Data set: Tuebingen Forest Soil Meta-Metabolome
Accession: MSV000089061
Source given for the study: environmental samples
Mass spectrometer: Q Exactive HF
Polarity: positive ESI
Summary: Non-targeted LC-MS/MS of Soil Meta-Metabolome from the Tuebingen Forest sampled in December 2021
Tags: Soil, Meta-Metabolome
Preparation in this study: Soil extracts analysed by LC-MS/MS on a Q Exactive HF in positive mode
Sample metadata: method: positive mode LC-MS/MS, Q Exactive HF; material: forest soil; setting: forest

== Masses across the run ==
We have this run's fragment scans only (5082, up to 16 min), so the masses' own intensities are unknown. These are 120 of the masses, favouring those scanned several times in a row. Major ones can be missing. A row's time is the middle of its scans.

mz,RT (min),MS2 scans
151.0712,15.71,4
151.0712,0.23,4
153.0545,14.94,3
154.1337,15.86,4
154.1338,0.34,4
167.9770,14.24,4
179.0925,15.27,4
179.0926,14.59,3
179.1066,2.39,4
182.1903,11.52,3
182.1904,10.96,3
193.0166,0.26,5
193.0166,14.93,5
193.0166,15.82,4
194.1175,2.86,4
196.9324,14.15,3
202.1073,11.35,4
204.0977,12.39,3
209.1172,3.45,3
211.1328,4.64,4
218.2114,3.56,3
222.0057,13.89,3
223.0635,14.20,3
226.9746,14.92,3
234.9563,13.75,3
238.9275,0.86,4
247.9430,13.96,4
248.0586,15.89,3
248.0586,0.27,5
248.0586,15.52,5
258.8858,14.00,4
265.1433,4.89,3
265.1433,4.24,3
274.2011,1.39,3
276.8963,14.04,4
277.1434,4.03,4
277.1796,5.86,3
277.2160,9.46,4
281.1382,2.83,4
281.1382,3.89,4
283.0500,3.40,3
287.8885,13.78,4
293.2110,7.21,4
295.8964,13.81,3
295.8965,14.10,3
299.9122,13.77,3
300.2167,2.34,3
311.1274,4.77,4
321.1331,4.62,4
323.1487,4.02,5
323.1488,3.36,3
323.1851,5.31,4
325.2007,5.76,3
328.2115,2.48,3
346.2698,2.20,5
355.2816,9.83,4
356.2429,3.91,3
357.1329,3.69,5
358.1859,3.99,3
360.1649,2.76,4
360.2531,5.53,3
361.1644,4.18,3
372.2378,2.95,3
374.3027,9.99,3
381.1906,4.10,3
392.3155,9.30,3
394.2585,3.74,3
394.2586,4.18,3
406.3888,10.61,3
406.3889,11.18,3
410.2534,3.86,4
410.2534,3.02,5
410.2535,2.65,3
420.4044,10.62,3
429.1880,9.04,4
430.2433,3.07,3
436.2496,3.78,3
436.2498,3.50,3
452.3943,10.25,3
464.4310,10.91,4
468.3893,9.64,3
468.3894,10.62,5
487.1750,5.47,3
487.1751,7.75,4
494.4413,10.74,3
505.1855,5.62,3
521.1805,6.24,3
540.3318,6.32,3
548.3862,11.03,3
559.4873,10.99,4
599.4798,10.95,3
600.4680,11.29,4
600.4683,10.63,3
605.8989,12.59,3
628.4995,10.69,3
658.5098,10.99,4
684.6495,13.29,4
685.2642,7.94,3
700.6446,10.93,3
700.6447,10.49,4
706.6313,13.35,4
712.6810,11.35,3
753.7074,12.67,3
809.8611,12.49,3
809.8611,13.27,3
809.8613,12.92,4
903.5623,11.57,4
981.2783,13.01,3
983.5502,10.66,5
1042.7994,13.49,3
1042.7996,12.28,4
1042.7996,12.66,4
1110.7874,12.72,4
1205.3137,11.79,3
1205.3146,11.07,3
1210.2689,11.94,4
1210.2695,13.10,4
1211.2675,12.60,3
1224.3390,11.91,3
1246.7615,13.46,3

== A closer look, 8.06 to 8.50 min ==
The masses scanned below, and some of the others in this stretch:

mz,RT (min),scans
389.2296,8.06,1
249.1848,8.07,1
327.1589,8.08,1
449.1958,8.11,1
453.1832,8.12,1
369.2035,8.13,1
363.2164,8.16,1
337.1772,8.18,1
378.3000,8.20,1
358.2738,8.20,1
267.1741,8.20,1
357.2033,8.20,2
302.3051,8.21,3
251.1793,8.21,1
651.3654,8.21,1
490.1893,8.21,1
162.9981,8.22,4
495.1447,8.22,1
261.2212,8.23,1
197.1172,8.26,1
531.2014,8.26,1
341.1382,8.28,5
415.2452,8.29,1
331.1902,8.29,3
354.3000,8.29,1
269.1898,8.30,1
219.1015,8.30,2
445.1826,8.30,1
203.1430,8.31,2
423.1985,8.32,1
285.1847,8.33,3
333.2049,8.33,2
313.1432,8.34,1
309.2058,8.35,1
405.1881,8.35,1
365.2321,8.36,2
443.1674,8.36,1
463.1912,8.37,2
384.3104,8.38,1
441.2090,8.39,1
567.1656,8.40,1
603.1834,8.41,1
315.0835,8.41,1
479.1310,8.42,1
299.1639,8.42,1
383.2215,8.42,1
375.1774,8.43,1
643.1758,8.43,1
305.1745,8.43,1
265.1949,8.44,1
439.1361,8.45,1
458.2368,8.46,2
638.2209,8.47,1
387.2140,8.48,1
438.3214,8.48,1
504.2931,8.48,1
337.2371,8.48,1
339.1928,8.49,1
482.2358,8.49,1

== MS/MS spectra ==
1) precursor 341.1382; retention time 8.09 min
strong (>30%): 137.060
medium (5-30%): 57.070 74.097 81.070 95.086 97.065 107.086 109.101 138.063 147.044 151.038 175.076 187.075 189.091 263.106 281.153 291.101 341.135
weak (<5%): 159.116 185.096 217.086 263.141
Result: Composition C20H21O5+; not identified further.
Candidates, with the chance of each:
  pinoresinol, COc1cc(C2OCC3C(c4ccc(O)c(OC)c4)OCC23)ccc1O as [M+H-H2O]+ (0.23)
  COc1cc(C2OCC3C(c4ccc5c(c4)CO5)OCC23)ccc1O as [M+H]+ (0.03)
  not listed (0.74)
Annotated peaks:
  341.135 C20H21O5+ (precursor)
  291.101 C19H15O3+
  217.086 C13H13O3+ loss of C7H8O2
  189.091 C12H13O2+ loss of C8H8O3
  187.075 C12H11O2+ loss of C8H10O3
  185.096 C13H13O+ loss of C7H8O4
  175.076 C11H11O2+ loss of C9H10O3
  151.038 C8H7O3+ loss of C12H14O2
  147.044 C9H7O2+ loss of C11H14O3
  137.060 C8H9O2+
  109.101 C8H13+
  107.086 C8H11+
  97.065 C6H9O+
  95.086 C7H11+
  81.070 C6H9+
  57.070 C4H9+

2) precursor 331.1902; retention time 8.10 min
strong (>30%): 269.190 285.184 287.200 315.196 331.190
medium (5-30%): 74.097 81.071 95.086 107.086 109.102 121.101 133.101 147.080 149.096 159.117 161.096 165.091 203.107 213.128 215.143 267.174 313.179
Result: Composition C20H27O4+; not identified further.
Annotated peaks:
  331.190 C20H27O4+ (precursor)
  285.184 C19H25O2+ loss of CH2O2
  269.190 C19H25O+ loss of CH2O3
  215.143 C15H19O+ loss of C5H8O3
  213.128 C15H17O+ loss of C5H10O3
  203.107 C13H15O2+ loss of C7H12O2
  165.091 C10H13O2+ loss of C10H14O2
  161.096 C11H13O+ loss of C9H14O3
  109.102 C8H13+
  107.086 C8H11+
  95.086 C7H11+
  81.071 C6H9+

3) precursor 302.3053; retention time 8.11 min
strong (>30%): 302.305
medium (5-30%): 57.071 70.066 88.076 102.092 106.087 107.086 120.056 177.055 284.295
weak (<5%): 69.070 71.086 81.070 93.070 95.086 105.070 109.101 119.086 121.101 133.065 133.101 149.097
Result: Composition C18H40NO2+; not identified further.
Annotated peaks:
  302.305 C18H40NO2+ (precursor)
  284.295 C18H38NO+ loss of H2O
  109.101 C8H13+
  107.086 C8H11+
  95.086 C7H11+
  93.070 C7H9+
  81.070 C6H9+
  71.086 C5H11+
  69.070 C5H9+
  57.071 C4H9+

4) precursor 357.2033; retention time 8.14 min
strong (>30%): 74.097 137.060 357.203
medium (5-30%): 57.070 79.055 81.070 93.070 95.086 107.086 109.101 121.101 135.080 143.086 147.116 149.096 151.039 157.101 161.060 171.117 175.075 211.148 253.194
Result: C20H30NaO4+; most likely C20H30O4 as [M+Na]+. No structure assigned.
Annotated peaks:
  357.203 C20H30NaO4+ (precursor)
  211.148 C16H19+
  175.075 C11H11O2+ loss of C9H19NaO2
  171.117 C13H15+ loss of C7H15NaO4
  161.060 C10H9O2+ loss of C10H21NaO2
  157.101 C12H13+
  151.039 C8H7O3+
  143.086 C11H11+
  137.060 C8H9O2+
  135.080 C9H11O+
  109.101 C8H13+
  107.086 C8H11+
  95.086 C7H11+
  93.070 C7H9+
  81.070 C6H9+
  79.055 C6H7+
  57.070 C4H9+

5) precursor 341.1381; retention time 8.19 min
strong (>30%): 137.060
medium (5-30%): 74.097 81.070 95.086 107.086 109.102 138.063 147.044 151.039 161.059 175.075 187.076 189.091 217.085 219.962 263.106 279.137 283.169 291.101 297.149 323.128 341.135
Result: Composition C20H21O5+; not identified further.
Candidates, with the chance of each:
  pinoresinol, COc1cc(C2OCC3C(c4ccc(O)c(OC)c4)OCC23)ccc1O as [M+H-H2O]+ (0.23)
  COc1cc(C2OCC3C(c4ccc5c(c4)CO5)OCC23)ccc1O as [M+H]+ (0.03)
  not listed (0.74)
Annotated peaks:
  341.135 C20H21O5+ (precursor)
  323.128 C20H19O4+ loss of H2O
  297.149 C19H21O3+ loss of CO2
  217.085 C13H13O3+ loss of C7H8O2
  189.091 C12H13O2+ loss of C8H8O3
  187.076 C12H11O2+ loss of C8H10O3
  175.075 C11H11O2+ loss of C9H10O3
  161.059 C10H9O2+ loss of C10H12O3
  151.039 C8H7O3+ loss of C12H14O2
  147.044 C9H7O2+ loss of C11H14O3
  137.060 C8H9O2+
  109.102 C8H13+
  107.086 C8H11+
  95.086 C7H11+
  81.070 C6H9+

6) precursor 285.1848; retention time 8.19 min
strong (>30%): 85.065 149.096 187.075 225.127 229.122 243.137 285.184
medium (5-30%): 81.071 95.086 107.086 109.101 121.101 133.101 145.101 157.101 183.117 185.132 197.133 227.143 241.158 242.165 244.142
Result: Composition C19H25O2+; not identified further.
Annotated peaks:
  285.184 C19H25O2+ (precursor)
  243.137 C16H19O2+ loss of C3H6
  229.122 C15H17O2+ loss of C4H8
  227.143 C16H19O+ loss of C3H6O
  225.127 C16H17O+ loss of C3H8O
  197.133 C15H17+ loss of C4H8O2
  187.075 C12H11O2+ loss of C7H14
  185.132 C14H17+ loss of C5H8O2
  183.117 C14H15+ loss of C5H10O2
  157.101 C12H13+ loss of C7H12O2
  109.101 C8H13+ loss of C11H12O2
  107.086 C8H11+ loss of C11H14O2
  95.086 C7H11+ loss of C12H14O2
  85.065 C5H9O+
  81.071 C6H9+

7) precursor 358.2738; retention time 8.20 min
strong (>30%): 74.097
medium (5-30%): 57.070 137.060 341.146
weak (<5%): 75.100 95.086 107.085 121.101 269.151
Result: Composition C23H36NO2+; not identified further. This scan alone may not settle the call.
Annotated peaks:
  137.060 C8H9O2+
  107.085 C8H11+
  95.086 C7H11+
  74.097 C4H12N+
  57.070 C4H9+

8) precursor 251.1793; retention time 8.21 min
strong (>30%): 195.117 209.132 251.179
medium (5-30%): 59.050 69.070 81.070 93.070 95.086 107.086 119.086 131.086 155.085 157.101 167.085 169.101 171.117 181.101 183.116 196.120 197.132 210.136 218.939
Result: Composition C19H23+; not identified further.
Annotated peaks:
  251.179 C19H23+ (precursor)
  209.132 C16H17+ loss of C3H6
  197.132 C15H17+ loss of C4H6
  195.117 C15H15+ loss of C4H8
  183.116 C14H15+ loss of C5H8
  181.101 C14H13+ loss of C5H10
  171.117 C13H15+ loss of C6H8
  169.101 C13H13+ loss of C6H10
  167.085 C13H11+ loss of C6H12
  157.101 C12H13+ loss of C7H10
  155.085 C12H11+ loss of C7H12
  119.086 C9H11+ loss of C10H12
  107.086 C8H11+ loss of C11H12
  95.086 C7H11+ loss of C12H12
  93.070 C7H9+ loss of C12H14
  81.070 C6H9+ loss of C13H14
  69.070 C5H9+ loss of C14H14

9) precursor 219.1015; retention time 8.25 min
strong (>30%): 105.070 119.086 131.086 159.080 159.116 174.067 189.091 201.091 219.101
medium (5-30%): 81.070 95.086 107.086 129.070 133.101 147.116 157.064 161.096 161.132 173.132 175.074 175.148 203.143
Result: Composition C13H15O3+; not identified further.
Annotated peaks:
  219.101 C13H15O3+ (precursor)
  201.091 C13H13O2+ loss of H2O
  189.091 C12H13O2+ loss of CH2O
  174.067 C11H10O2+•
  161.096 C11H13O+ loss of C2H2O2
  159.080 C11H11O+ loss of C2H4O2
  157.064 C11H9O+ loss of C2H6O2
  129.070 C10H9+ loss of C3H6O3
  119.086 C9H11+ loss of C4H4O3
  107.086 C8H11+ loss of C5H4O3
  105.070 C8H9+ loss of C5H6O3
  95.086 C7H11+ loss of C6H4O3
  81.070 C6H9+ loss of C7H6O3

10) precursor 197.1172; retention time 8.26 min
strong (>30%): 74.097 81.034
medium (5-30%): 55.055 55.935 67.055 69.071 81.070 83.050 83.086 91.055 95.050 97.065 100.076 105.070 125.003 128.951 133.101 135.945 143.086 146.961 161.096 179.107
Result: C11H17O3+; most likely C11H16O3 as [M+H]+. No structure assigned.
Candidates for C11H16O3 [M+H]+, with the chance of each:
  7-(furan-2-yl)heptanoic acid, O=C(O)CCCCCCc1ccco1 (in silico) (0.15)
  not listed (0.85)
Annotated peaks:
  179.107 C11H15O2+ loss of H2O
  161.096 C11H13O+ loss of 2 H2O
  143.086 C11H11+ loss of 3 H2O
  105.070 C8H9+ loss of C3H8O3
  97.065 C6H9O+ loss of C5H8O2
  95.050 C6H7O+ loss of C5H10O2
  91.055 C7H7+ loss of C4H10O3
  83.086 C6H11+ loss of C5H6O3
  83.050 C5H7O+ loss of C6H10O2
  81.070 C6H9+ loss of C5H8O3
  81.034 C5H5O+ loss of C6H12O2
  69.071 C5H9+ loss of C6H8O3
  67.055 C5H7+ loss of C6H10O3
  55.055 C4H7+ loss of C7H10O3

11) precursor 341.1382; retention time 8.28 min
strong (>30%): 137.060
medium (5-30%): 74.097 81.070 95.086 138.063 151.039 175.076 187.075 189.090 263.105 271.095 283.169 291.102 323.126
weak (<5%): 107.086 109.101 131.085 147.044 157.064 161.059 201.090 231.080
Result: Composition C20H21O5+; not identified further.
Candidates, with the chance of each:
  pinoresinol, COc1cc(C2OCC3C(c4ccc(O)c(OC)c4)OCC23)ccc1O as [M+H-H2O]+ (0.23)
  COc1cc(C2OCC3C(c4ccc5c(c4)CO5)OCC23)ccc1O as [M+H]+ (0.03)
  not listed (0.74)
Annotated peaks:
  291.102 C19H15O3+
  231.080 C17H11O+
  189.090 C12H13O2+ loss of C8H8O3
  187.075 C12H11O2+ loss of C8H10O3
  175.076 C11H11O2+ loss of C9H10O3
  161.059 C10H9O2+ loss of C10H12O3
  151.039 C8H7O3+ loss of C12H14O2
  147.044 C9H7O2+ loss of C11H14O3
  137.060 C8H9O2+
  109.101 C8H13+
  107.086 C8H11+
  95.086 C7H11+
  81.070 C6H9+

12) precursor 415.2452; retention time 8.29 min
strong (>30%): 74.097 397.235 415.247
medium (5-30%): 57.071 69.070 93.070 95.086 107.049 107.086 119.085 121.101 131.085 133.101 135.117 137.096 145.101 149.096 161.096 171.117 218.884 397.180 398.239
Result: Precursor loses H2O to 397.235. Low-mass fragments fit 171.117 C13H15+, 119.085 C9H11+, 107.086 C8H11+, 107.049 C7H7O+, 95.086 C7H11+, 93.070 C7H9+, 74.097 C4H12N+, 69.070 C5H9+.

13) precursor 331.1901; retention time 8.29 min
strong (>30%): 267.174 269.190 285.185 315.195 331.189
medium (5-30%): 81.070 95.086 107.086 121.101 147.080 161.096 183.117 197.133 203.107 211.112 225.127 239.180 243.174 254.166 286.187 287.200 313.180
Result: Composition C20H27O4+; not identified further.
Annotated peaks:
  331.189 C20H27O4+ (precursor)
  313.180 C20H25O3+ loss of H2O
  285.185 C19H25O2+ loss of CH2O2
  269.190 C19H25O+ loss of CH2O3
  267.174 C19H23O+ loss of CH2O2 + H2O
  254.166 C18H22O+•
  243.174 C17H23O+ loss of C3H4O3
  239.180 C18H23+ loss of C2H4O4
  225.127 C16H17O+ loss of C4H10O3
  211.112 C15H15O+ loss of C5H12O3
  203.107 C13H15O2+ loss of C7H12O2
  197.133 C15H17+ loss of C5H10O4
  183.117 C14H15+ loss of C6H12O4
  161.096 C11H13O+ loss of C9H14O3
  107.086 C8H11+
  95.086 C7H11+
  81.070 C6H9+

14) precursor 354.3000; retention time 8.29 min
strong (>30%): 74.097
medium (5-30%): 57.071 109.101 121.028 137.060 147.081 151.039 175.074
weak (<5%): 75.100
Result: Composition C21H40NO3+; not identified further.
Annotated peaks:
  137.060 C8H9O2+
  121.028 C7H5O2+
  109.101 C8H13+
  57.071 C4H9+

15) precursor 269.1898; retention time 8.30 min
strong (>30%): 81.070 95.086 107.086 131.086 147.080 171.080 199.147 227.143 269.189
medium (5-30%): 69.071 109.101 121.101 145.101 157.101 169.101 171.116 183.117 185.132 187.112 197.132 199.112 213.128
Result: Composition C19H25O+; not identified further.
Annotated peaks:
  269.189 C19H25O+ (precursor)
  227.143 C16H19O+ loss of C3H6
  213.128 C15H17O+ loss of C4H8
  199.112 C14H15O+ loss of C5H10
  197.132 C15H17+ loss of C4H8O
  187.112 C13H15O+ loss of C6H10
  185.132 C14H17+ loss of C5H8O
  183.117 C14H15+ loss of C5H10O
  171.116 C13H15+ loss of C6H10O
  171.080 C12H11O+ loss of C7H14
  169.101 C13H13+ loss of C6H12O
  157.101 C12H13+ loss of C7H12O
  109.101 C8H13+ loss of C11H12O
  107.086 C8H11+ loss of C11H14O
  95.086 C7H11+ loss of C12H14O
  81.070 C6H9+ loss of C13H16O
  69.071 C5H9+

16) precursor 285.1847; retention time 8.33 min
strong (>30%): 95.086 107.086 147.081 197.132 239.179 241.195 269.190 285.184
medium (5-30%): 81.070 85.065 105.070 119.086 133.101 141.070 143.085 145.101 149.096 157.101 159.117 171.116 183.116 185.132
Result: Composition C19H25O2+; not identified further.
Annotated peaks:
  285.184 C19H25O2+ (precursor)
  241.195 C18H25+ loss of CO2
  239.179 C18H23+ loss of CH2O2
  197.132 C15H17+ loss of C4H8O2
  185.132 C14H17+ loss of C5H8O2
  183.116 C14H15+ loss of C5H10O2
  171.116 C13H15+ loss of C6H10O2
  157.101 C12H13+ loss of C7H12O2
  143.085 C11H11+ loss of C8H14O2
  141.070 C11H9+ loss of C8H16O2
  119.086 C9H11+ loss of C10H14O2
  107.086 C8H11+ loss of C11H14O2
  105.070 C8H9+ loss of C11H16O2
  95.086 C7H11+ loss of C12H14O2
  85.065 C5H9O+
  81.070 C6H9+

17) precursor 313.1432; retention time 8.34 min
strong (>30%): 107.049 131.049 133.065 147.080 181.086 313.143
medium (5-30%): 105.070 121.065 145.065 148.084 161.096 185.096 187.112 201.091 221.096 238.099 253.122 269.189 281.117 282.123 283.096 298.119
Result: Composition C19H21O4+; not identified further.
Annotated peaks:
  313.143 C19H21O4+ (precursor)
  283.096 C17H15O4+ loss of C2H6
  281.117 C18H17O3+ loss of CH4O
  253.122 C17H17O2+ loss of C2H4O2
  238.099 C16H14O2+•
  221.096 C16H13O+ loss of C3H8O3
  201.091 C13H13O2+ loss of C6H8O2
  187.112 C13H15O+ loss of C6H6O3
  185.096 C13H13O+ loss of C6H8O3
  181.086 C10H13O3+ loss of C9H8O
  161.096 C11H13O+ loss of C8H8O3
  145.065 C10H9O+ loss of C9H12O3
  133.065 C9H9O+ loss of C10H12O3
  131.049 C9H7O+ loss of C10H14O3
  121.065 C8H9O+ loss of C11H12O3
  107.049 C7H7O+
  105.070 C8H9+

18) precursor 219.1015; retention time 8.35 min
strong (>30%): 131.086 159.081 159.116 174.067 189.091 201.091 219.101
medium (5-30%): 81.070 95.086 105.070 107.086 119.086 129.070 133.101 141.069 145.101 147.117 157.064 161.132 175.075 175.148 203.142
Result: Composition C13H15O3+; not identified further.
Candidates for C13H16O4 [M+H-H2O]+, with the chance of each:
  COc1cc(C2OCC3COCC32)ccc1O (0.07)
  COc1ccc(C2OCC3COCC32)cc1O (0.04)
  not listed (0.89)
Annotated peaks:
  219.101 C13H15O3+ (precursor)
  201.091 C13H13O2+ loss of H2O
  189.091 C12H13O2+ loss of CH2O
  175.075 C11H11O2+ loss of C2H4O
  174.067 C11H10O2+•
  159.081 C11H11O+ loss of C2H4O2
  157.064 C11H9O+ loss of C2H6O2
  141.069 C11H9+ loss of C2H6O3
  129.070 C10H9+ loss of C3H6O3
  119.086 C9H11+ loss of C4H4O3
  107.086 C8H11+ loss of C5H4O3
  105.070 C8H9+ loss of C5H6O3
  95.086 C7H11+ loss of C6H4O3
  81.070 C6H9+ loss of C7H6O3

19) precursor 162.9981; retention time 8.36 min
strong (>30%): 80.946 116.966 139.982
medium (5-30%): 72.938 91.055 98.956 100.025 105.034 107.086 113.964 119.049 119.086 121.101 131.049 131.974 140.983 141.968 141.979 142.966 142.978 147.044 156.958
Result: Reads as inorganic or metal-containing ion. This scan alone may not settle the call.

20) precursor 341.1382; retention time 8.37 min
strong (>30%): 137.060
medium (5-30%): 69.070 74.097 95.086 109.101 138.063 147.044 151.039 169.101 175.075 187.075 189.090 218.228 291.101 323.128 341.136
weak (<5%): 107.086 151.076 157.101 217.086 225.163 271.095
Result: Composition C20H21O5+; not identified further.
Candidates, with the chance of each:
  pinoresinol, COc1cc(C2OCC3C(c4ccc(O)c(OC)c4)OCC23)ccc1O as [M+H-H2O]+ (0.23)
  COc1cc(C2OCC3C(c4ccc5c(c4)CO5)OCC23)ccc1O as [M+H]+ (0.03)
  not listed (0.74)
Annotated peaks:
  341.136 C20H21O5+ (precursor)
  323.128 C20H19O4+ loss of H2O
  291.101 C19H15O3+
  217.086 C13H13O3+ loss of C7H8O2
  187.075 C12H11O2+ loss of C8H10O3
  175.075 C11H11O2+ loss of C9H10O3
  169.101 C13H13+ loss of C7H8O5
  157.101 C12H13+ loss of C8H8O5
  151.076 C9H11O2+ loss of C11H10O3
  151.039 C8H7O3+ loss of C12H14O2
  147.044 C9H7O2+ loss of C11H14O3
  137.060 C8H9O2+
  109.101 C8H13+
  107.086 C8H11+
  95.086 C7H11+
  69.070 C5H9+

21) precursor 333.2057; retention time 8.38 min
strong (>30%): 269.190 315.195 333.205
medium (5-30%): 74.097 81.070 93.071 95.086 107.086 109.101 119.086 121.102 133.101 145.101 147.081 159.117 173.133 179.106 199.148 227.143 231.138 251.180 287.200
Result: C20H29O4+; most likely C20H28O4 as [M+H]+. No structure assigned.
Annotated peaks:
  333.205 C20H29O4+ (precursor)
  315.195 C20H27O3+ loss of H2O
  269.190 C19H25O+ loss of CH2O2 + H2O
  251.180 C19H23+
  231.138 C15H19O2+ loss of C5H10O2
  227.143 C16H19O+ loss of C4H10O3
  199.148 C15H19+ loss of C5H10O4
  179.106 C11H15O2+ loss of C9H14O2
  173.133 C13H17+ loss of C7H12O4
  119.086 C9H11+
  109.101 C8H13+
  107.086 C8H11+
  95.086 C7H11+
  93.071 C7H9+
  81.070 C6H9+

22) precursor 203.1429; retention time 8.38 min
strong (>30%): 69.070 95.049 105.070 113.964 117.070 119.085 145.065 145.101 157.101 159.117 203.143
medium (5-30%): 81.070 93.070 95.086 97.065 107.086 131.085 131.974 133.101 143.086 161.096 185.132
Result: Composition C14H19O+; not identified further.
Annotated peaks:
  203.143 C14H19O+ (precursor)
  185.132 C14H17+ loss of H2O
  161.096 C11H13O+ loss of C3H6
  157.101 C12H13+ loss of C2H6O
  145.065 C10H9O+ loss of C4H10
  143.086 C11H11+ loss of C3H8O
  119.085 C9H11+ loss of C5H8O
  117.070 C9H9+ loss of C5H10O
  107.086 C8H11+ loss of C6H8O
  105.070 C8H9+ loss of C6H10O
  97.065 C6H9O+ loss of C8H10
  95.086 C7H11+ loss of C7H8O
  95.049 C6H7O+ loss of C8H12
  93.070 C7H9+ loss of C7H10O
  81.070 C6H9+ loss of C8H10O
  69.070 C5H9+ loss of C9H10O

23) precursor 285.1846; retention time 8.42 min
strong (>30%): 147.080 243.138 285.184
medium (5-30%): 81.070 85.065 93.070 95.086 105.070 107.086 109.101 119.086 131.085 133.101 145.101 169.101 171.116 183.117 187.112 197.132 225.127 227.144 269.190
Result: Composition C19H25O2+; not identified further.
Annotated peaks:
  285.184 C19H25O2+ (precursor)
  243.138 C16H19O2+ loss of C3H6
  227.144 C16H19O+ loss of C3H6O
  225.127 C16H17O+ loss of C3H8O
  197.132 C15H17+ loss of C4H8O2
  187.112 C13H15O+ loss of C6H10O
  183.117 C14H15+ loss of C5H10O2
  171.116 C13H15+ loss of C6H10O2
  169.101 C13H13+ loss of C6H12O2
  119.086 C9H11+ loss of C10H14O2
  109.101 C8H13+ loss of C11H12O2
  107.086 C8H11+ loss of C11H14O2
  105.070 C8H9+ loss of C11H16O2
  95.086 C7H11+ loss of C12H14O2
  93.070 C7H9+ loss of C12H16O2
  85.065 C5H9O+
  81.070 C6H9+

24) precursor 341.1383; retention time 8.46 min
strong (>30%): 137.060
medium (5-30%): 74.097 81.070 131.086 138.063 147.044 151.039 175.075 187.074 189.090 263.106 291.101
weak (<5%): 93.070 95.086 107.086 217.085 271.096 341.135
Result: Composition C20H21O5+; not identified further.
Candidates, with the chance of each:
  pinoresinol, COc1cc(C2OCC3C(c4ccc(O)c(OC)c4)OCC23)ccc1O as [M+H-H2O]+ (0.23)
  COc1cc(C2OCC3C(c4ccc5c(c4)CO5)OCC23)ccc1O as [M+H]+ (0.03)
  not listed (0.74)
Annotated peaks:
  341.135 C20H21O5+ (precursor)
  291.101 C19H15O3+
  271.096 C16H15O4+ loss of C4H6O
  263.106 C18H15O2+ loss of C2H6O3
  217.085 C13H13O3+ loss of C7H8O2
  189.090 C12H13O2+ loss of C8H8O3
  175.075 C11H11O2+ loss of C9H10O3
  151.039 C8H7O3+ loss of C12H14O2
  147.044 C9H7O2+ loss of C11H14O3
  137.060 C8H9O2+
  107.086 C8H11+
  95.086 C7H11+
  93.070 C7H9+
  81.070 C6H9+

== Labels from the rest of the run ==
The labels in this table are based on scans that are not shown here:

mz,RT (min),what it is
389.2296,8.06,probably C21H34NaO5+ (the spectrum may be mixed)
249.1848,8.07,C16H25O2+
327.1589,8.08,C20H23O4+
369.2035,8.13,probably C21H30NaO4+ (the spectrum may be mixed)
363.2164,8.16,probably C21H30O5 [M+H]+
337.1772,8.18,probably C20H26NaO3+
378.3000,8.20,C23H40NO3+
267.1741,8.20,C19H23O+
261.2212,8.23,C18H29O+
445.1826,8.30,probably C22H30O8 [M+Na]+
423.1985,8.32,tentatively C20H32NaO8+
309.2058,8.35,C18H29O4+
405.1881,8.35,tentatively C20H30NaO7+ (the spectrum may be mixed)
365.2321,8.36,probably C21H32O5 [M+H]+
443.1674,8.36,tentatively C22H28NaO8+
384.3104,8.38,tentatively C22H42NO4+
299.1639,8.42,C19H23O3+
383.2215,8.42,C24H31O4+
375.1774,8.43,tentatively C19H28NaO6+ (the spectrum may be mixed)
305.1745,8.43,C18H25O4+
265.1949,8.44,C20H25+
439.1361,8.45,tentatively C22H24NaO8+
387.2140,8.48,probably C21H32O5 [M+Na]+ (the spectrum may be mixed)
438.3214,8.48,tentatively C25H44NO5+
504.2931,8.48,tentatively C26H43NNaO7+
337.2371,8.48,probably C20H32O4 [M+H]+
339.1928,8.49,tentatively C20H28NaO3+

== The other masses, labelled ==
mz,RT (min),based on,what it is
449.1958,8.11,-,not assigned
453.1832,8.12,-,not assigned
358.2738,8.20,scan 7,probably C23H36NO2+
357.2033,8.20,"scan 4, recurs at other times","probably C20H30O4 [M+Na]+ (perhaps background, or a peak's tail)"
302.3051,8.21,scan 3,C18H40NO2+
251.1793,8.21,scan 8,C19H23+
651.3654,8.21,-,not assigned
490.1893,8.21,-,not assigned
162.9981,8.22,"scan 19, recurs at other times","probably an inorganic or metal-containing ion (perhaps background, or a peak's tail)"
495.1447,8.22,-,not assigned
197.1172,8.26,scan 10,probably C11H16O3 [M+H]+
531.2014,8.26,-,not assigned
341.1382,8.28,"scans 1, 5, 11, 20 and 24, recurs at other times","C20H21O5+ (perhaps background, or a peak's tail)"
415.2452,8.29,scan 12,not assigned
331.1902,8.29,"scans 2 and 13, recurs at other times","C20H27O4+ (perhaps background, or a peak's tail)"
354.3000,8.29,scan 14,C21H40NO3+
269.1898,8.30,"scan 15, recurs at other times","C19H25O+ (perhaps background, or a peak's tail)"
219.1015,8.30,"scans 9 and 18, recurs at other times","C13H15O3+ (perhaps background, or a peak's tail)"
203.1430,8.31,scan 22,C14H19O+
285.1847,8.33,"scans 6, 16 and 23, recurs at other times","C19H25O2+ (perhaps background, or a peak's tail)"
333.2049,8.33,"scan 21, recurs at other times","probably C20H28O4 [M+H]+ (perhaps background, or a peak's tail)"
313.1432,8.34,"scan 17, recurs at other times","C19H21O4+ (perhaps background, or a peak's tail)"
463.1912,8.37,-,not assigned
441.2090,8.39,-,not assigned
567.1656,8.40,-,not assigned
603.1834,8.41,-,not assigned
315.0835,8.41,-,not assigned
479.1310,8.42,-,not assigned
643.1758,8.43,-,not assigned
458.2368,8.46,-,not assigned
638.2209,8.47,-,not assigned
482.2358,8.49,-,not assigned